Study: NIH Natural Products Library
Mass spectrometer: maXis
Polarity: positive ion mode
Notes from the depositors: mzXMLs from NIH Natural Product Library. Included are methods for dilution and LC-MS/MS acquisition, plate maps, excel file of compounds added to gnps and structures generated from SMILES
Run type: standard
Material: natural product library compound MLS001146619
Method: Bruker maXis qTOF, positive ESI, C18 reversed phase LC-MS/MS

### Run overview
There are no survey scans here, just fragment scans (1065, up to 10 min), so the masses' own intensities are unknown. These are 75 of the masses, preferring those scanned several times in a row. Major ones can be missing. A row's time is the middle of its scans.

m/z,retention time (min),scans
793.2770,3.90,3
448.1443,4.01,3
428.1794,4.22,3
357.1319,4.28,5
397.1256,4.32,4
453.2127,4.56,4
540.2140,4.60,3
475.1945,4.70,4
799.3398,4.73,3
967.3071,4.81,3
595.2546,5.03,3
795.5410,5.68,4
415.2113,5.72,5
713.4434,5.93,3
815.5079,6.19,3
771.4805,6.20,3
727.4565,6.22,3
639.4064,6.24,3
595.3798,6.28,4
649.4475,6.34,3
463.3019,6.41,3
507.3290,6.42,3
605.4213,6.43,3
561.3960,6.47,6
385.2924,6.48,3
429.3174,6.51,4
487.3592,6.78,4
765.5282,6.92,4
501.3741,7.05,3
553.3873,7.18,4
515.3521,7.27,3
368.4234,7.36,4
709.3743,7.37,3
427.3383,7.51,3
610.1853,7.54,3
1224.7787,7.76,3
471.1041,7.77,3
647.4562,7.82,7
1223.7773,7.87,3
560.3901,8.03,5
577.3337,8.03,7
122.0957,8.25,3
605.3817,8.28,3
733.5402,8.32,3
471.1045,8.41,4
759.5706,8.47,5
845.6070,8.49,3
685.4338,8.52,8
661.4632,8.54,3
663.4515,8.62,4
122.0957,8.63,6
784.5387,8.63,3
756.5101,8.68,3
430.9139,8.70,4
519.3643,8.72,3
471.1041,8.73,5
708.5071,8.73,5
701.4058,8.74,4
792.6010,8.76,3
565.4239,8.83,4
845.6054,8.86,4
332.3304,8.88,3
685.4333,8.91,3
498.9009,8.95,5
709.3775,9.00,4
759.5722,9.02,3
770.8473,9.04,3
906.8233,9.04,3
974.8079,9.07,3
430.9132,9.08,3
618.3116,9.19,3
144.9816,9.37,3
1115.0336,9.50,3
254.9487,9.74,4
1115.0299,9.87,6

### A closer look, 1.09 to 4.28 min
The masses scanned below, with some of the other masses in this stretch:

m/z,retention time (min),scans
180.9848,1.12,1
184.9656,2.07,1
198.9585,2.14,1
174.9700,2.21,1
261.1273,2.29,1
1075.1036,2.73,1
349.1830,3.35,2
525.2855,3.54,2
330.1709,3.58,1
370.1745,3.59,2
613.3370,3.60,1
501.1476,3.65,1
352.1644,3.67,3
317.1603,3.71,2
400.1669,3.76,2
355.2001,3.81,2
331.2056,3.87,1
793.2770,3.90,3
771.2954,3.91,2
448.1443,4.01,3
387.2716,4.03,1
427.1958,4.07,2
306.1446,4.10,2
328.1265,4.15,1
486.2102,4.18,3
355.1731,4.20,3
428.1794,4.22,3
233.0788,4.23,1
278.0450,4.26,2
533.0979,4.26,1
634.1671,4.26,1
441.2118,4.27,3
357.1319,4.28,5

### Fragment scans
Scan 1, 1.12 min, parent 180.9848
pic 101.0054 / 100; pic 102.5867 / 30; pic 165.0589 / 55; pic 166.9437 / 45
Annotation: Best ion formula, uncertain: C2H5N4O2S2+. Much of the strong signal is not assigned to this ion.

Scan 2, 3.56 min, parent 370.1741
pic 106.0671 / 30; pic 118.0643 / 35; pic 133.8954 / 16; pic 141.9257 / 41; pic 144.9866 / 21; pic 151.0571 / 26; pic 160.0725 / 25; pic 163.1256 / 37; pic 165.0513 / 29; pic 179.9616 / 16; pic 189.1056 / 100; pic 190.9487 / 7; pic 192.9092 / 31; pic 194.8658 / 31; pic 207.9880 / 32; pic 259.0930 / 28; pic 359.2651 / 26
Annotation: The ion is C20H24N3O4+. A better scan would help confirm this. Much of the strong signal is not assigned to this ion.

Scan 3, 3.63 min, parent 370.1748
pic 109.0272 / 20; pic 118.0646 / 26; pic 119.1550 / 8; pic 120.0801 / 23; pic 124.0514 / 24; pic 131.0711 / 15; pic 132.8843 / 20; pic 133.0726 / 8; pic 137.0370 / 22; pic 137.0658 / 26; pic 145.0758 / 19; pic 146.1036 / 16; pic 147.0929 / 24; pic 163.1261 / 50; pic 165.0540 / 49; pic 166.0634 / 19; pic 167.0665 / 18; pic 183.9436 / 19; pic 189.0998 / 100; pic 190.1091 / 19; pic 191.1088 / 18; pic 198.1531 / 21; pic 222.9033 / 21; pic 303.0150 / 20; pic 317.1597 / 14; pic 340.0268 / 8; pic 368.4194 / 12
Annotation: The ion is C20H24N3O4+.
Fragment ions: 118.0646 C8H8N+; 120.0801 C8H10N+; 124.0514 C5H6N3O+; 131.0711 C6H11O3+; 145.0758 C9H9N2+; 147.0929 C9H11N2+; 165.0540 C9H9O3+; 190.1091 C8H16NO4+ (loss of C12H8N2); 191.1088 C12H15O2+ (loss of C8H9N3O2)

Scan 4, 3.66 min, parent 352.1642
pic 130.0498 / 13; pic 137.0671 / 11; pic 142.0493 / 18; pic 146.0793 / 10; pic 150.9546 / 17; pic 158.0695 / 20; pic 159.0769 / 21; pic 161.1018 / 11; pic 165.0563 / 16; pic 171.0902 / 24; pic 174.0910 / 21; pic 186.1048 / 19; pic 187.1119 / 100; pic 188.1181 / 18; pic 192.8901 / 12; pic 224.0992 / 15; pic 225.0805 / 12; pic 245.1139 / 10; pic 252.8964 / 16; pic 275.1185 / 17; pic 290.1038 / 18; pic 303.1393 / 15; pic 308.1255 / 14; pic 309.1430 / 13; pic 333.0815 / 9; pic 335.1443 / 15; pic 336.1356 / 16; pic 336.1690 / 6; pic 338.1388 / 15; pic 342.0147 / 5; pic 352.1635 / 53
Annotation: Best ion formula, uncertain: C20H22N3O3+. Another ion of the same compound would help confirm this.
Fragment ions: 130.0498 C5H8NO3+; 142.0493 C6H8NO3+; 159.0769 C6H11N2O3+ (loss of C14H11N); 165.0563 C9H9O3+ (loss of C11H13N3); 174.0910 C11H12NO+ (loss of C9H10N2O2); 187.1119 C13H15O+ (loss of C7H7N3O2); 275.1185 C18H15N2O+ (loss of C2H7NO2); 308.1255 C19H18NO3+ (loss of CH4N2); 336.1356 C19H18N3O3+ (loss of CH4); 352.1635 C20H22N3O3+ precursor

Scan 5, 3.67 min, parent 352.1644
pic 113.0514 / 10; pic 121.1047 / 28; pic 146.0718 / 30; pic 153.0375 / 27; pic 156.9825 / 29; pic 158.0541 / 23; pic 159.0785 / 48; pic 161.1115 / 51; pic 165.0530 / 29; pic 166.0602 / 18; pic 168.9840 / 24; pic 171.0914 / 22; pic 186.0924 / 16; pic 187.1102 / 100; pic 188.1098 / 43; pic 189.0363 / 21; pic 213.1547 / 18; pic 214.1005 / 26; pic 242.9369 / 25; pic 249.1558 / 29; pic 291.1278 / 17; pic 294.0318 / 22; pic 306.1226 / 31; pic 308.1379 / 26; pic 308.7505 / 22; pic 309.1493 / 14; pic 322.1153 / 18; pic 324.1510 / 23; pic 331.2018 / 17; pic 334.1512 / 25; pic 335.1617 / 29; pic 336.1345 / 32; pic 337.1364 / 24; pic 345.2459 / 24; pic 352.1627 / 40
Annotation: Best ion formula, uncertain: C20H22N3O3+.
Fragment ions: 146.0718 C8H8N3+; 159.0785 C6H11N2O3+ (loss of C14H11N); 166.0602 C7H8N3O2+ (loss of C13H14O); 171.0914 C11H11N2+ (loss of C9H11NO3); 186.0924 C12H12NO+ (loss of C8H10N2O2); 188.1098 C12H14NO+ (loss of C8H8N2O2); 306.1226 C18H16N3O2+ (loss of C2H6O); 308.1379 C18H18N3O2+ (loss of C2H4O); 336.1345 C19H18N3O3+ (loss of CH4); 352.1627 C20H22N3O3+ precursor

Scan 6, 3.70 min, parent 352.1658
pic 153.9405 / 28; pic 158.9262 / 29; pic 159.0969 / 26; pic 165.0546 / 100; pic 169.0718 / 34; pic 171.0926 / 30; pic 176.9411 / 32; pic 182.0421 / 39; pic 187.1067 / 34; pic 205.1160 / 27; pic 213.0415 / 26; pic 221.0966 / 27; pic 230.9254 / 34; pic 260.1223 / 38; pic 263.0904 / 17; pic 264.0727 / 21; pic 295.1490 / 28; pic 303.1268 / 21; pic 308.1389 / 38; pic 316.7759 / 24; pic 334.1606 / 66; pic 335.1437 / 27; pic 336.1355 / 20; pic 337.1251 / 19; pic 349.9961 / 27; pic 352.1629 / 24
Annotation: Best ion formula, uncertain: C20H22N3O3+.

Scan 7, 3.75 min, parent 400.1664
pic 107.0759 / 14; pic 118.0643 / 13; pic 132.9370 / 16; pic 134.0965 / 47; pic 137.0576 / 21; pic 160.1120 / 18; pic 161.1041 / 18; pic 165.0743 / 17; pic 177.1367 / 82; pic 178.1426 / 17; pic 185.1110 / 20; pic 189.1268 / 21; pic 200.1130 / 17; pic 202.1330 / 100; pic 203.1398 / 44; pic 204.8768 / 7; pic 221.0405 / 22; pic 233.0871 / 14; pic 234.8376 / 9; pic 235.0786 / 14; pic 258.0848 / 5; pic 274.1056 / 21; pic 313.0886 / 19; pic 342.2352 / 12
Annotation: Formula candidates: C21H26N3O3S+, score 0.17.

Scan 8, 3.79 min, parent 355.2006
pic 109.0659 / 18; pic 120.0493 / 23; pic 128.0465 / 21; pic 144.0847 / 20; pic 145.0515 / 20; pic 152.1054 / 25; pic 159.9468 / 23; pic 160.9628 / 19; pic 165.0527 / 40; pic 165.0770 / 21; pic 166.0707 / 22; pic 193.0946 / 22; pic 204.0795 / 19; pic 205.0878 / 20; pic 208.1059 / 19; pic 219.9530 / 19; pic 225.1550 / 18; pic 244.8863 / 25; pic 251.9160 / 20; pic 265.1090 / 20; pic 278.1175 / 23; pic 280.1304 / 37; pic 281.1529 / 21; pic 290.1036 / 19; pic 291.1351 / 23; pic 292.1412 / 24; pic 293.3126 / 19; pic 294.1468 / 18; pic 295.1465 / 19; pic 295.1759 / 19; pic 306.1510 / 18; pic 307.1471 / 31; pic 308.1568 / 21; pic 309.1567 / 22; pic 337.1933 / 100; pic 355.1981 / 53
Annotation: Best ion formula, uncertain: C21H27N2O3+.

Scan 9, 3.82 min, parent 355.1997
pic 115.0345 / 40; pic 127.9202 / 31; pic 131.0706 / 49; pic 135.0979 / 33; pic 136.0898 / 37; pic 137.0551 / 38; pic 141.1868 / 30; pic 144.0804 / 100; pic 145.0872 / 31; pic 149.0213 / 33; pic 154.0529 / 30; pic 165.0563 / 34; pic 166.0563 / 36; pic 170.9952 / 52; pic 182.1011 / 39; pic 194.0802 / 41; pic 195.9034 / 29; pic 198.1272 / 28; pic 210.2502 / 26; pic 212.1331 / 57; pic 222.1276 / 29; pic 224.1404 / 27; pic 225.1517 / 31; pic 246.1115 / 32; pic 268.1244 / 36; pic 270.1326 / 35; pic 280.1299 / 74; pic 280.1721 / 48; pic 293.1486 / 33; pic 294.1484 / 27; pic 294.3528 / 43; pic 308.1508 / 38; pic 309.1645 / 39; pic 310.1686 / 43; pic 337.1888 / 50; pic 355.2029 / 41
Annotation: Best ion formula, uncertain: C21H27N2O3+.
Fragment ions: 131.0706 C6H11O3+; 144.0804 C10H10N+; 145.0872 C7H13O3+; 165.0563 C9H9O3+ (loss of C12H18N2); 194.0802 C10H12NO3+ (loss of C11H15N); 198.1272 C14H16N+ (loss of C7H11NO3); 222.1276 C16H16N+ (loss of C5H11NO3); 246.1115 C14H16NO3+ (loss of C7H11N); 280.1721 C19H22NO+ (loss of C2H5NO2); 294.1484 C19H20NO2+ (loss of C2H7NO); 337.1888 C21H25N2O2+ (loss of H2O); 355.2029 C21H27N2O3+ precursor

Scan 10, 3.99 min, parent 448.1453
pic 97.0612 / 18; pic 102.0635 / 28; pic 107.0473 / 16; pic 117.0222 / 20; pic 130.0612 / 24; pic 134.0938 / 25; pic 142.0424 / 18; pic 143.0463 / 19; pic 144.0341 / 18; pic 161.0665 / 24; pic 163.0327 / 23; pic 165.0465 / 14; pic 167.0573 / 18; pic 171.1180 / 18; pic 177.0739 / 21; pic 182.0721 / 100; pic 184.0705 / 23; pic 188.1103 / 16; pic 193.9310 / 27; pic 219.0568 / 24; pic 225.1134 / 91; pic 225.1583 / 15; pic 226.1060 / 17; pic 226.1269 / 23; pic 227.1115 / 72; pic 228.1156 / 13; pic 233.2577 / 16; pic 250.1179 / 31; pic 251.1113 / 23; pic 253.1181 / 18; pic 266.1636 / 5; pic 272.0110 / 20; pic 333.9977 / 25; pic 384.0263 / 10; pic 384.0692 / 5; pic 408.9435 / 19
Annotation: No annotation.

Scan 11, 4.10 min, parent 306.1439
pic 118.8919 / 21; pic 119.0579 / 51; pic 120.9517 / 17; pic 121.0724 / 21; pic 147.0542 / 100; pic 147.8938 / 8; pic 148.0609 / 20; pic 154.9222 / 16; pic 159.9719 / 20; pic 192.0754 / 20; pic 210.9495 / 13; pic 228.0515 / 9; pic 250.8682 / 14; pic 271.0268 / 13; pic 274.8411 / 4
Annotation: Best ion formula, uncertain: C15H20N3O4+.
Chance of each structure for C15H19N3O4 [M+H]+: CC(C)CC(NC(=O)N1CC(=O)Nc2ccccc21)C(=O)O: 0.35; none of these: 0.65
Fragment ions: 147.0542 C8H7N2O+ (loss of C7H13NO3); 148.0609 C5H10NO4+ (loss of C10H10N2); 192.0754 C9H10N3O2+ (loss of C6H10O2)

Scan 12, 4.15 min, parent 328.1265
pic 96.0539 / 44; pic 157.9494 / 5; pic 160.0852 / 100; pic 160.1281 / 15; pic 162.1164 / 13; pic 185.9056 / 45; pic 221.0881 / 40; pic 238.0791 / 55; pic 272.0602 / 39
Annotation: Best ion formula, uncertain: C20H19NNaO2+. Another ion of the same compound would help confirm this.

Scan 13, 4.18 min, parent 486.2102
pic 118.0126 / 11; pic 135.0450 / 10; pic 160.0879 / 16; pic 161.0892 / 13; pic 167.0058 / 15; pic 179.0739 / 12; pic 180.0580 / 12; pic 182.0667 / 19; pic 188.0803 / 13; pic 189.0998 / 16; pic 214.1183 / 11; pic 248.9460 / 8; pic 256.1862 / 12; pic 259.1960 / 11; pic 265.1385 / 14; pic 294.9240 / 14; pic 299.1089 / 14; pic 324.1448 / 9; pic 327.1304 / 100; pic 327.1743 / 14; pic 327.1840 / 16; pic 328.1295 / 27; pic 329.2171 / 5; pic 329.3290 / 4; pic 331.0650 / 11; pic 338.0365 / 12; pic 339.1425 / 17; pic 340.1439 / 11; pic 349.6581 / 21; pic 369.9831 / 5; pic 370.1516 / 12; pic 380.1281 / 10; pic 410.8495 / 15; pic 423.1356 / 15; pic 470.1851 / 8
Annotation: Tentatively CC(C)CC(NC(=O)N1CCn2c1nc1ccccc12)C(=O)NC(Cc1ccccc1)C(=O)O or a related isomer (C25H29N5O4, [M+Na]+).
Chance of each structure for C25H29N5O4 [M+Na]+: CC(C)CC(NC(=O)N1CCn2c1nc1ccccc12)C(=O)NC(Cc1ccccc1)C(=O)O: 0.43; none of these: 0.57
Fragment ions: 135.0450 C8H7O2+; 160.0879 C9H10N3+; 167.0058 C4H4N2NaO4+; 327.1304 C16H20N2NaO4+ (loss of C9H9N3); 380.1281 C23H19NNaO3+ (loss of C2H10N4O); 470.1851 C24H25N5NaO4+ (loss of CH4)

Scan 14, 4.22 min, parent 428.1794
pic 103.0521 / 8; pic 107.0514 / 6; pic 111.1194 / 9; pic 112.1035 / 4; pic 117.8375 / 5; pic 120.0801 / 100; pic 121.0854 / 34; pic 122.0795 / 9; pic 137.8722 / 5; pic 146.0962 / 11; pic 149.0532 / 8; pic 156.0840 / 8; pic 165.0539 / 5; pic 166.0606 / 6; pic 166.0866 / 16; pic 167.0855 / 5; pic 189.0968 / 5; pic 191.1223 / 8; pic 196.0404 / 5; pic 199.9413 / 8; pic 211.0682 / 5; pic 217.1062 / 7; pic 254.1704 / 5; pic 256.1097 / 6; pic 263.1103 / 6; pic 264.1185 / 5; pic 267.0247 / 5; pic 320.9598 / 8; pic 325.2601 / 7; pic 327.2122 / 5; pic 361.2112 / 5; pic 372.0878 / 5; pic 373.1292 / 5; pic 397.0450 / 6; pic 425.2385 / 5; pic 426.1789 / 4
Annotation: Best ion formula, uncertain: C22H26N3O6+. A better scan would help confirm this.
Fragment ions: 103.0521 C3H7N2O2+; 120.0801 C8H10N+; 146.0962 C10H12N+; 166.0606 C7H8N3O2+; 166.0866 C9H12NO2+; 167.0855 C13H11+; 263.1103 C18H15O2+ (loss of C4H11N3O4); 264.1185 C9H18N3O6+ (loss of C13H8)

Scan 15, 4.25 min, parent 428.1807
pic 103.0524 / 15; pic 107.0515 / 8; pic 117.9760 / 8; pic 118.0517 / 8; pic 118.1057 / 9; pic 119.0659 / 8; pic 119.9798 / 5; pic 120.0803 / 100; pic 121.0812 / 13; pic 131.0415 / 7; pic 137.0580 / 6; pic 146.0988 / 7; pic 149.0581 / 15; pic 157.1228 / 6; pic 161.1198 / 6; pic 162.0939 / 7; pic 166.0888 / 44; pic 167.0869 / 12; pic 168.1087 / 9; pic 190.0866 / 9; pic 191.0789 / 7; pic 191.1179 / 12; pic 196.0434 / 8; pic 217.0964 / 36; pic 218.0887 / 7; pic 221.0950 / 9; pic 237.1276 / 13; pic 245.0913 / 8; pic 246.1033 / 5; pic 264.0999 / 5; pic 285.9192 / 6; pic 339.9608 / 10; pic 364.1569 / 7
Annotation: Best ion formula, uncertain: C22H26N3O6+.
Chance of each structure for C22H25N3O6 [M+H]+: NC(CC(=O)NC(Cc1ccccc1)C(=O)NC(Cc1ccccc1)C(=O)O)C(=O)O: 0.15; Asp-Phe-Phe, NC(CC(=O)O)C(=O)NC(Cc1ccccc1)C(=O)NC(Cc1ccccc1)C(=O)O: 0.13; Phe-Asp-Phe, NC(Cc1ccccc1)C(=O)NC(CC(=O)O)C(=O)NC(Cc1ccccc1)C(=O)O: 0.08; Phe-Phe-Asp, NC(Cc1ccccc1)C(=O)NC(Cc1ccccc1)C(=O)NC(CC(=O)O)C(=O)O: 0.04; none of these: 0.60
Fragment ions: 103.0524 C3H7N2O2+; 117.9760 C2NO5+; 118.0517 C4H8NO3+; 120.0803 C8H10N+; 157.1228 C9H17O2+; 167.0869 C13H11+; 190.0866 C11H12NO2+; 191.1179 C11H15N2O+; 217.0964 C12H13N2O2+; 237.1276 C17H17O+ (loss of C5H9N3O5); 245.0913 C13H13N2O3+ (loss of C9H13NO3); 246.1033 C16H12N3+ (loss of C6H14O6)

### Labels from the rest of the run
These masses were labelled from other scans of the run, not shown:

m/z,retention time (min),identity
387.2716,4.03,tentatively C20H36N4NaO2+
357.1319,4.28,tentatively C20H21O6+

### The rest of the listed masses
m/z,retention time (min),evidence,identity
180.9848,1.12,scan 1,tentatively C2H5N4O2S2+ (the spectrum may be mixed)
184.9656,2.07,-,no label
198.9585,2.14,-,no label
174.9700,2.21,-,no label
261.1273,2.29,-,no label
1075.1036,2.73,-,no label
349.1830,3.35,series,"probably a PEG-type polymer or detergent, one of a series with steps of C2H4O"
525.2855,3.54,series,"probably a PEG-type polymer or detergent, one of a series with steps of C2H4O"
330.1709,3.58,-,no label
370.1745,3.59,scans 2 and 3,probably C20H24N3O4+ (the spectrum may be mixed)
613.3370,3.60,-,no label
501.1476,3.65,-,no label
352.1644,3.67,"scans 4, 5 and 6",tentatively C20H22N3O3+
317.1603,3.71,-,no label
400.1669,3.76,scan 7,no label
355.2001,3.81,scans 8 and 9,tentatively C21H27N2O3+
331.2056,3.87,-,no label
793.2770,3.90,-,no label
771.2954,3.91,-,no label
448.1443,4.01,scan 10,no label
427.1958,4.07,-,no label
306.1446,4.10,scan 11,tentatively C15H20N3O4+
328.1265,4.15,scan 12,tentatively C20H19NNaO2+
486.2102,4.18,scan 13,"tentatively CC(C)CC(NC(=O)N1CCn2c1nc1ccccc12)C(=O)NC(Cc1ccccc1)C(=O)O or an isomer, C25H29N5O4 [M+Na]+"
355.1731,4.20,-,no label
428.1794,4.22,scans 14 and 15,tentatively C22H26N3O6+
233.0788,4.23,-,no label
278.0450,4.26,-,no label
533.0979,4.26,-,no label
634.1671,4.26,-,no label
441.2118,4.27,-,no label